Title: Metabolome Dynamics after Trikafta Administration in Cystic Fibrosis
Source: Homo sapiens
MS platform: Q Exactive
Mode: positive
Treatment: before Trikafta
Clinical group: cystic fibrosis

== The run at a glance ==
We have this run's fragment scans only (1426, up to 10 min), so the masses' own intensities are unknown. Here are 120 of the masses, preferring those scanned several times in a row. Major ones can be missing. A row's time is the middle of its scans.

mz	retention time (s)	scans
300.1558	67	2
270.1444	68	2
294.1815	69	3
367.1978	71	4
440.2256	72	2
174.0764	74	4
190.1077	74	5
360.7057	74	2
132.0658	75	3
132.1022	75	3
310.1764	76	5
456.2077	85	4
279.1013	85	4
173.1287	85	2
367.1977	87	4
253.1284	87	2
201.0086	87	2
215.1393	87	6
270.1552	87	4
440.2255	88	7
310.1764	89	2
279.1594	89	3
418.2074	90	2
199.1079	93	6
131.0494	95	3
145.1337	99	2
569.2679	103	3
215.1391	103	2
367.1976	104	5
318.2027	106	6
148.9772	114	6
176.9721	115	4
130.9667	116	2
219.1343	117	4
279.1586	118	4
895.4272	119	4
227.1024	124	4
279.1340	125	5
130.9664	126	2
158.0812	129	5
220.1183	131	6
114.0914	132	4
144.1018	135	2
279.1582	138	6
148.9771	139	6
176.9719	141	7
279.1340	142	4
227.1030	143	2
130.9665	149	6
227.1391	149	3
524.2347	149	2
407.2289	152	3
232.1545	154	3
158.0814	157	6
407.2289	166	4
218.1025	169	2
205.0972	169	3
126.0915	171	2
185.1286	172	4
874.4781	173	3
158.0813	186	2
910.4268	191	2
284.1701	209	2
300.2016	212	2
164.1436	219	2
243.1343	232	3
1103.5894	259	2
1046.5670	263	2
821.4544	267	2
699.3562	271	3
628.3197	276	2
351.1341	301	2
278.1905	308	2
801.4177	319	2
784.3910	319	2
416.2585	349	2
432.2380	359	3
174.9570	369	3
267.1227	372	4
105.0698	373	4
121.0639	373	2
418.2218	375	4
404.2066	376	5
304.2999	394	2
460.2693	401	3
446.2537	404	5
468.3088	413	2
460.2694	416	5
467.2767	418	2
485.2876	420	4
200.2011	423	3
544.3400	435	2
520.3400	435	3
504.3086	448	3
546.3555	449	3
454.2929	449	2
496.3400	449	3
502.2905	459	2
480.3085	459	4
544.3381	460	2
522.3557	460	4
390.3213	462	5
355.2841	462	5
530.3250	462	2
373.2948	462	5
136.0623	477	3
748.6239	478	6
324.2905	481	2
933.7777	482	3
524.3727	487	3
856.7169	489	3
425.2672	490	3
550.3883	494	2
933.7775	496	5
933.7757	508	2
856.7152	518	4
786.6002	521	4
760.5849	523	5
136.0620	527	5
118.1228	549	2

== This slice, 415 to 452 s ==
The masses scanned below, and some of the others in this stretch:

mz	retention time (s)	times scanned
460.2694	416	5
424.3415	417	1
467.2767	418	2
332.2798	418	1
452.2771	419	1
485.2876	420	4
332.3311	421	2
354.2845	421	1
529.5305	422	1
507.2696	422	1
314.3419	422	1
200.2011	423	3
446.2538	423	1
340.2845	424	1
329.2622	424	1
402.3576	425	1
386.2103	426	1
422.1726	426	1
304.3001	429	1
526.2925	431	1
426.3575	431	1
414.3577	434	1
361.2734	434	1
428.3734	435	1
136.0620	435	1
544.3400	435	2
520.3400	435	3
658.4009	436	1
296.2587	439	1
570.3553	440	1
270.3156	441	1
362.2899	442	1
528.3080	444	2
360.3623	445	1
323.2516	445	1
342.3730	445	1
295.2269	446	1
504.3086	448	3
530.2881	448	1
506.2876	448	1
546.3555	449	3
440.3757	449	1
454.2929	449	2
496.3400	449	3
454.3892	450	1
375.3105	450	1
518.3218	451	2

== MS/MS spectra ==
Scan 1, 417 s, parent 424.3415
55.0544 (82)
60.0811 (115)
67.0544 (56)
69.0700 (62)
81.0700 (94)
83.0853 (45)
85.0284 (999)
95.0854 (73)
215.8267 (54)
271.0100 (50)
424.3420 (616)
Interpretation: Composition C25H46NO4+; not identified further. Confidence 1.00.
Assigned peaks: 55.0544 = C4H7+; 60.0811 = C3H10N+; 67.0544 = C5H7+; 69.0700 = C5H9+; 81.0700 = C6H9+; 83.0853 = C6H11+; 85.0284 = C4H5O2+; 95.0854 = C7H11+; 424.3420 = C25H46NO4+ precursor

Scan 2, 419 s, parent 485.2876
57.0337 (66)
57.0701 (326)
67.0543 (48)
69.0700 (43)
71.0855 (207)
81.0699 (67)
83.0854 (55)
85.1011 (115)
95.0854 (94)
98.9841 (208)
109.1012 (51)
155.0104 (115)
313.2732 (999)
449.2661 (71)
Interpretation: A weak lead: LPG 16:0, C22H45O9P, [M+H]+. Confidence 0.67.
Assigned peaks: 57.0337 = C3H5O+; 57.0701 = C4H9+; 67.0543 = C5H7+; 69.0700 = C5H9+; 71.0855 = C5H11+; 81.0699 = C6H9+; 83.0854 = C6H11+; 85.1011 = C6H13+; 95.0854 = C7H11+; 98.9841 = H4O4P+; 109.1012 = C8H13+; 155.0104 = C3H8O5P+; 313.2732 = C19H37O3+ (loss of C3H9O6P); 449.2661 = C22H42O7P+ (loss of 2 H2O)

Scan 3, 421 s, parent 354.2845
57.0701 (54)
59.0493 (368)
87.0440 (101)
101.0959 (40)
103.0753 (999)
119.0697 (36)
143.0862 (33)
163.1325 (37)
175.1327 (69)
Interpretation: Likely formula C17H36O6 ([M+NH4]+, ion C17H40NO6+). Confidence 0.94. Likely class: Organooxygen compounds.
Assigned peaks: 57.0701 = C4H9+; 59.0493 = C3H7O+; 87.0440 = C4H7O2+; 103.0753 = C5H11O2+; 175.1327 = C9H19O3+
Ranked candidates for C17H36O6 [M+NH4]+: CCCCOCCOCCOCOCCOCCOCCCC 42%; none of these 58%

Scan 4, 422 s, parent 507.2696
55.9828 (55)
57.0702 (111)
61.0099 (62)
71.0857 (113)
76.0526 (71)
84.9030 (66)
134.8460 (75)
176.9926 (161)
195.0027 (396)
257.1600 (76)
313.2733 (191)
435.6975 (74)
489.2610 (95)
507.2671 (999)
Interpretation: Appears at about the same time as scan 2, and together they fit one molecule, C22H45O9P, as [M+H]+ there and [M+Na]+ here. That would make the ion C22H45NaO9P+.
Assigned peaks: 57.0702 = C4H9+; 71.0857 = C5H11+; 176.9926 = C3H7NaO5P+; 195.0027 = C3H9NaO6P+; 313.2733 = C19H37O3+ (loss of C3H8NaO6P); 489.2610 = C22H43NaO8P+ (loss of H2O); 507.2671 = C22H45NaO9P+ precursor

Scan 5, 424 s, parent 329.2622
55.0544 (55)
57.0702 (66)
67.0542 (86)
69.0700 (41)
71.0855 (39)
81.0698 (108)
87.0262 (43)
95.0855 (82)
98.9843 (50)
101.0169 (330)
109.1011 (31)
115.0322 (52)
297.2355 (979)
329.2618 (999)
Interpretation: Losses from the precursor: CH4O to 297.2355. Fragments with one fitting formula: 95.0855 C7H11+, 81.0698 C6H9+, 67.0542 C5H7+, 57.0702 C4H9+, 55.0544 C4H7+. Formula candidates: C18H37N2OS+, score 0.29. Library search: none.

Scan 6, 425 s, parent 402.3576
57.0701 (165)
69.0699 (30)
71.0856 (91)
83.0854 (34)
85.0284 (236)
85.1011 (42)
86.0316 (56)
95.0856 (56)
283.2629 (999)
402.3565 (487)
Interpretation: Composition C23H48NO4+; not identified further. Confidence 0.99.
Assigned peaks: 57.0701 = C4H9+; 71.0856 = C5H11+; 85.0284 = C4H5O2+; 85.1011 = C6H13+; 95.0856 = C7H11+; 283.2629 = C18H35O2+ (loss of C5H13NO2); 402.3565 = C23H48NO4+ precursor

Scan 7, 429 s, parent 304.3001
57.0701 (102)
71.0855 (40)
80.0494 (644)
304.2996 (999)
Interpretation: [M]+ of C21H38N: Cetylpyridinium, CCCCCCCCCCCCCCCC[n+]1ccccc1, or an isomer much like it. Confidence 0.98.
Assigned peaks: 57.0701 = C4H9+; 71.0855 = C5H11+; 80.0494 = C5H6N+; 304.2996 = C21H38N+ precursor

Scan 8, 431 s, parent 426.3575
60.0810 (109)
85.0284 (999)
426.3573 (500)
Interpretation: Composition C25H48NO4+; not identified further. Confidence 1.00.
Assigned peaks: 60.0810 = C3H10N+; 85.0284 = C4H5O2+; 426.3573 = C25H48NO4+ precursor

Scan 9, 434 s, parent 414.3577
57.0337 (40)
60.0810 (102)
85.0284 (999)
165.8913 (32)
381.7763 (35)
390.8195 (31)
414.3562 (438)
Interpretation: Composition C24H48NO4+; not identified further. Confidence 1.00.
Assigned peaks: 57.0337 = C3H5O+; 60.0810 = C3H10N+; 85.0284 = C4H5O2+; 414.3562 = C24H48NO4+ precursor

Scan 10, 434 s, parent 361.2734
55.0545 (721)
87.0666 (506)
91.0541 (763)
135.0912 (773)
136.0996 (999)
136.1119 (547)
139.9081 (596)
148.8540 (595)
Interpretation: Composition C23H37O3+; not identified further. A better scan would help confirm this.

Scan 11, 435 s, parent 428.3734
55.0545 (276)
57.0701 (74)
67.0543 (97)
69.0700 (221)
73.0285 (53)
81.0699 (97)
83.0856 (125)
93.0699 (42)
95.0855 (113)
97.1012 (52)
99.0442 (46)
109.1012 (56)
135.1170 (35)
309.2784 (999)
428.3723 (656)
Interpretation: Composition C25H50NO4+; not identified further. Confidence 0.99.
Assigned peaks: 55.0545 = C4H7+; 57.0701 = C4H9+; 67.0543 = C5H7+; 69.0700 = C5H9+; 73.0285 = C3H5O2+; 81.0699 = C6H9+; 83.0856 = C6H11+; 93.0699 = C7H9+; 95.0855 = C7H11+; 97.1012 = C7H13+; 99.0442 = C5H7O2+; 109.1012 = C8H13+; 309.2784 = C20H37O2+ (loss of C5H13NO2); 428.3723 = C25H50NO4+ precursor
Ranked candidates for C25H50NO4 [M]+: CCCCCCCCC=CCCCCCCCC(=O)OCC[N+](C)(CCO)CCO 21%; CCCCCCCCC=CCCCCCCCC(=O)OCC[N+](C)(C)CC(O)CO 4%; none of these 75%

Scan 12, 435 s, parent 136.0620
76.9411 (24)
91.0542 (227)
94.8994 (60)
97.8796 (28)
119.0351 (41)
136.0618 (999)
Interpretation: Composition C5H6N5+; not identified further.

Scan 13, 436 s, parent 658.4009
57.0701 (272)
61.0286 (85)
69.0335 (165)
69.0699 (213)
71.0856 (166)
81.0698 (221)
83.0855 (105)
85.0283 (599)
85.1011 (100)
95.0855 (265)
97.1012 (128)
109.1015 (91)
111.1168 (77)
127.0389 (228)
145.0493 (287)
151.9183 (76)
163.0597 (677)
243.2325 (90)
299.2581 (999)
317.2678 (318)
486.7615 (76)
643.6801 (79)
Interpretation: Best ion formula, uncertain: C30H60NO14+.
Assigned peaks: 57.0701 = C4H9+; 61.0286 = C2H5O2+; 69.0335 = C4H5O+; 69.0699 = C5H9+; 71.0856 = C5H11+; 81.0698 = C6H9+; 83.0855 = C6H11+; 85.0283 = C4H5O2+; 85.1011 = C6H13+; 95.0855 = C7H11+; 97.1012 = C7H13+; 109.1015 = C8H13+; 111.1168 = C8H15+; 127.0389 = C6H7O3+; 145.0493 = C6H9O4+; 163.0597 = C6H11O5+; 243.2325 = C15H31O2+; 299.2581 = C18H35O3+; 317.2678 = C18H37O4+

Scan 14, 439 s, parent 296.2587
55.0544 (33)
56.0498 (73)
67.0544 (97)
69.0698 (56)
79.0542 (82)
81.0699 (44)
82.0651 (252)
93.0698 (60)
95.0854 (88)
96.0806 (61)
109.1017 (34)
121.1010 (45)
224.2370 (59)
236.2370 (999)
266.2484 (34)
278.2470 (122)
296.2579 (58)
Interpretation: Probably Cer 18:1;O2, C18H35NO3, as [M+H-H2O]+. Confidence 0.83.
Assigned peaks: 56.0498 = C3H6N+; 67.0544 = C5H7+; 69.0698 = C5H9+; 79.0542 = C6H7+; 81.0699 = C6H9+; 82.0651 = C5H8N+; 93.0698 = C7H9+; 95.0854 = C7H11+; 96.0806 = C6H10N+; 121.1010 = C9H13+ (loss of C9H21NO2); 224.2370 = C15H30N+ (loss of C3H4O2); 236.2370 = C16H30N+ (loss of C2H4O2); 278.2470 = C18H32NO+ (loss of H2O); 296.2579 = C18H34NO2+ precursor

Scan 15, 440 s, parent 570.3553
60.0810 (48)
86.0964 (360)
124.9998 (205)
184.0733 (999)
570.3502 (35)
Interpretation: Composition C30H53NO7P+; not identified further. Confidence 1.00.
Assigned peaks: 60.0810 = C3H10N+; 86.0964 = C5H12N+; 124.9998 = C2H6O4P+; 184.0733 = C5H15NO4P+; 570.3502 = C30H53NO7P+ precursor

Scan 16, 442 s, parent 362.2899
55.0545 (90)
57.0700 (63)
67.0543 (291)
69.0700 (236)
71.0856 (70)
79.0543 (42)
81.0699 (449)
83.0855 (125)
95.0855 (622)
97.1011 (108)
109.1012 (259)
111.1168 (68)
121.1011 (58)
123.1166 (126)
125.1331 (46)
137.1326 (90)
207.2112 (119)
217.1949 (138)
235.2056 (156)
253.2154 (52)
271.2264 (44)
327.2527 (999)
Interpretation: Likely formula C19H36O5 ([M+NH4]+, ion C19H40NO5+). Confidence 0.98.
Assigned peaks: 55.0545 = C4H7+; 57.0700 = C4H9+; 67.0543 = C5H7+; 69.0700 = C5H9+; 71.0856 = C5H11+; 79.0543 = C6H7+; 81.0699 = C6H9+; 83.0855 = C6H11+; 95.0855 = C7H11+; 97.1011 = C7H13+; 109.1012 = C8H13+; 111.1168 = C8H15+; 121.1011 = C9H13+; 123.1166 = C9H15+; 125.1331 = C9H17+; 137.1326 = C10H17+; 217.1949 = C16H25+; 235.2056 = C16H27O+; 253.2154 = C16H29O2+; 271.2264 = C16H31O3+ (loss of C3H9NO2); 327.2527 = C19H35O4+ (loss of H2O + NH3)

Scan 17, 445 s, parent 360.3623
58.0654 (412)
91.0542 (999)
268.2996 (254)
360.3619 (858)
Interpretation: [M]+ of C25H46N: Cetalkonium, CCCCCCCCCCCCCCCC[N+](C)(C)Cc1ccccc1, or an isomer much like it. Confidence 0.97.
Assigned peaks: 58.0654 = C3H8N+; 91.0542 = C7H7+; 268.2996 = C18H38N+ (loss of C7H8); 360.3619 = C25H46N+ precursor

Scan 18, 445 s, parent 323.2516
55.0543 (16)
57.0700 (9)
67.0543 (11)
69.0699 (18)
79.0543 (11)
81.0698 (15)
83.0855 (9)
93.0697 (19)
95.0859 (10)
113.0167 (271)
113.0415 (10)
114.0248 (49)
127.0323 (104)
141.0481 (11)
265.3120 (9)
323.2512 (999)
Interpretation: Formula candidates: C19H35N2S+, score 0.86. Under C19H35N2S+: peaks explained: 141.0481 C6H9N2S+, 127.0323 C5H7N2S+, 113.0167 C4H5N2S+, 93.0697 C7H9+, 81.0698 C6H9+, 79.0543 C6H7+, 69.0699 C5H9+, 55.0543 C4H7+. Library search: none.

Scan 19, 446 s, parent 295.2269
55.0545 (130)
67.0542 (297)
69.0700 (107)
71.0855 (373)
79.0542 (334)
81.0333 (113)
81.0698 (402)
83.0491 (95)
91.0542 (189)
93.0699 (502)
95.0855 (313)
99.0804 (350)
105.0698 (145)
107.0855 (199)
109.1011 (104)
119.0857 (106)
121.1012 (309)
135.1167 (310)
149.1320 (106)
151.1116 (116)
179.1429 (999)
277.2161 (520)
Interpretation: Likely formula C18H30O3 ([M+H]+, ion C18H31O3+). Confidence 0.93.
Assigned peaks: 55.0545 = C4H7+; 67.0542 = C5H7+; 69.0700 = C5H9+; 71.0855 = C5H11+; 79.0542 = C6H7+; 81.0333 = C5H5O+; 81.0698 = C6H9+; 83.0491 = C5H7O+; 91.0542 = C7H7+; 93.0699 = C7H9+; 95.0855 = C7H11+; 99.0804 = C6H11O+ (loss of C12H20O2); 105.0698 = C8H9+ (loss of C10H22O3); 107.0855 = C8H11+ (loss of C10H20O3); 109.1011 = C8H13+ (loss of C10H18O3); 119.0857 = C9H11+ (loss of C9H20O3); 121.1012 = C9H13+ (loss of C9H18O3); 135.1167 = C10H15+ (loss of C8H16O3); 149.1320 = C11H17+ (loss of C7H14O3); 151.1116 = C10H15O+ (loss of C8H16O2); 179.1429 = C12H19O+ (loss of C6H12O2); 277.2161 = C18H29O2+ (loss of H2O)

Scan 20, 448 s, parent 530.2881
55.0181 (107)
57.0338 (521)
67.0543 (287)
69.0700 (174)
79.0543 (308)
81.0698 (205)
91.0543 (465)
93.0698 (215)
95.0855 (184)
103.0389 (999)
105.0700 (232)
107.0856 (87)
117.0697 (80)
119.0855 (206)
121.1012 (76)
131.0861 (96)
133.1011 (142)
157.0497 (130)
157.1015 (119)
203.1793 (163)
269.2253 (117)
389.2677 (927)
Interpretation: Composition C26H45NO8P+; not identified further. Confidence 0.92. Likely class: Glycerophospholipids.
Assigned peaks: 55.0181 = C3H3O+; 57.0338 = C3H5O+; 67.0543 = C5H7+; 69.0700 = C5H9+; 79.0543 = C6H7+; 81.0698 = C6H9+; 91.0543 = C7H7+; 93.0698 = C7H9+; 95.0855 = C7H11+; 103.0389 = C4H7O3+; 105.0700 = C8H9+; 107.0856 = C8H11+; 117.0697 = C9H9+; 119.0855 = C9H11+; 121.1012 = C9H13+; 131.0861 = C10H11+; 133.1011 = C10H13+; 157.0497 = C7H9O4+; 157.1015 = C12H13+; 203.1793 = C15H23+; 269.2253 = C20H29+; 389.2677 = C24H37O4+ (loss of C2H8NO4P)

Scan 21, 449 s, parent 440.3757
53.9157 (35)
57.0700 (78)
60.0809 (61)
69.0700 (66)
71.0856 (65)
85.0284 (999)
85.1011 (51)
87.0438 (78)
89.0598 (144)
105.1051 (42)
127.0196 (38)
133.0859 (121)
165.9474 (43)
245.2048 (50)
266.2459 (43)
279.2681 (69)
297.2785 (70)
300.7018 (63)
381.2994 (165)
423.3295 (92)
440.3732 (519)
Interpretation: Level 3: CAR 19:1 | C26H49NO4 | [M+H]+.
Assigned peaks: 57.0700 = C4H9+; 60.0809 = C3H10N+; 69.0700 = C5H9+; 71.0856 = C5H11+; 85.0284 = C4H5O2+; 85.1011 = C6H13+; 87.0438 = C4H7O2+; 279.2681 = C19H35O+ (loss of C7H15NO3); 297.2785 = C19H37O2+ (loss of C7H13NO2); 381.2994 = C23H41O4+ (loss of C3H9N); 440.3732 = C26H50NO4+ precursor

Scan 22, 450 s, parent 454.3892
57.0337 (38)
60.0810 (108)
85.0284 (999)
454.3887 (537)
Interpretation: acylcarnitine; CAR 20:1; C27H51NO4; [M+H]+.
Assigned peaks: 60.0810 = C3H10N+; 85.0284 = C4H5O2+; 454.3887 = C27H52NO4+ precursor

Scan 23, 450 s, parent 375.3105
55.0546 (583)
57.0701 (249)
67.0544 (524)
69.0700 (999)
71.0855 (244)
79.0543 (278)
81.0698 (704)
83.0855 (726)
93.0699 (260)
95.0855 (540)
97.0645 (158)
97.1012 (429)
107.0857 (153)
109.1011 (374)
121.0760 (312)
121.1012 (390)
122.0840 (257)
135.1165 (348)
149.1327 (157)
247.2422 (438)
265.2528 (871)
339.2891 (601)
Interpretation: Probably MG 18:0;O, C21H42O5, as [M+H]+. Confidence 0.85.
Assigned peaks: 55.0546 = C4H7+; 57.0701 = C4H9+; 67.0544 = C5H7+; 69.0700 = C5H9+; 71.0855 = C5H11+; 79.0543 = C6H7+; 81.0698 = C6H9+; 83.0855 = C6H11+; 93.0699 = C7H9+; 95.0855 = C7H11+; 97.0645 = C6H9O+; 97.1012 = C7H13+; 107.0857 = C8H11+; 109.1011 = C8H13+; 121.1012 = C9H13+; 135.1165 = C10H15+; 149.1327 = C11H17+; 247.2422 = C18H31+; 265.2528 = C18H33O+; 339.2891 = C21H39O3+ (loss of 2 H2O)

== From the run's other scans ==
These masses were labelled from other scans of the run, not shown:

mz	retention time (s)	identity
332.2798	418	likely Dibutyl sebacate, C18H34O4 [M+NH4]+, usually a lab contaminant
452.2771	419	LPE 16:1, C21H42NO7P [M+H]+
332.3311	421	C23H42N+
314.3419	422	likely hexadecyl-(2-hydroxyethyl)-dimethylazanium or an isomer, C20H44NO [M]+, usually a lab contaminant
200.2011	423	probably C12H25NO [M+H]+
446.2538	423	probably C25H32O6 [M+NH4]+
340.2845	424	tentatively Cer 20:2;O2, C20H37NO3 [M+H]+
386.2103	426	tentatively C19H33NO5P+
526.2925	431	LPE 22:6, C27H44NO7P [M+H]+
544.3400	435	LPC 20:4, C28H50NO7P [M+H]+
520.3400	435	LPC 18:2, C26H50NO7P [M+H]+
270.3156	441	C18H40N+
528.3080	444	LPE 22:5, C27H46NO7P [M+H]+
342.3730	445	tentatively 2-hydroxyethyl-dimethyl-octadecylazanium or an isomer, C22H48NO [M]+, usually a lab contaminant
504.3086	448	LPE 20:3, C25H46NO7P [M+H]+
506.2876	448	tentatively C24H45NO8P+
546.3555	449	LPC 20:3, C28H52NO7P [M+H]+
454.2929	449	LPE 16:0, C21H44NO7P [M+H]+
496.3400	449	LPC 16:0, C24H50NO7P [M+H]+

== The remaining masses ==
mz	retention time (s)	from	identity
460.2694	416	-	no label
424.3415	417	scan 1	C25H46NO4+
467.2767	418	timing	probably [M+H-H2O]+ of the molecule that gives 485.2876 (tentatively LPG 16:0)
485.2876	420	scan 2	tentatively LPG 16:0, C22H45O9P [M+H]+
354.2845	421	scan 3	probably C17H36O6 [M+NH4]+
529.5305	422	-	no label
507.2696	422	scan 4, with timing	probably [M+Na]+ of the molecule that gives 485.2876 (tentatively LPG 16:0)
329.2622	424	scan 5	no label
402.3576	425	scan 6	C23H48NO4+
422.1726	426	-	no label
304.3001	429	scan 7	Cetylpyridinium or an isomer, C21H38N [M]+, usually a lab contaminant
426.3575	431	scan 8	C25H48NO4+
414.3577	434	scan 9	C24H48NO4+
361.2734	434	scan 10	probably C23H37O3+
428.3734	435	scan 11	C25H50NO4+
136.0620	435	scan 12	probably C5H6N5+
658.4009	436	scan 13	tentatively C30H60NO14+
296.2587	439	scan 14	likely Cer 18:1;O2, C18H35NO3 [M+H-H2O]+
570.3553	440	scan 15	C30H53NO7P+
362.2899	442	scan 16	probably C19H36O5 [M+NH4]+
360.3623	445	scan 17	Cetalkonium or an isomer, C25H46N [M]+, usually a lab contaminant
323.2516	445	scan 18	no label
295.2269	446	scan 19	probably C18H30O3 [M+H]+
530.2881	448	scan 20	C26H45NO8P+
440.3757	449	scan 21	CAR 19:1, C26H49NO4 [M+H]+
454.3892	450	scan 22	CAR 20:1, C27H51NO4 [M+H]+
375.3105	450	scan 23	likely MG 18:0;O, C21H42O5 [M+H]+
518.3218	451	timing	probably [M+Na]+ of the molecule that gives 496.3400 (LPC 16:0)

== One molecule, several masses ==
- At 420 s, 3 masses probably come from one molecule, tentatively LPG 16:0 (C22H45O9P): 485.2876 [M+H]+, 507.2696 [M+Na]+ and 467.2767 [M+H-H2O]+.
- At 449 s, 2 masses probably come from one molecule, LPC 16:0 (C24H50NO7P): 496.3400 [M+H]+ and 518.3218 [M+Na]+.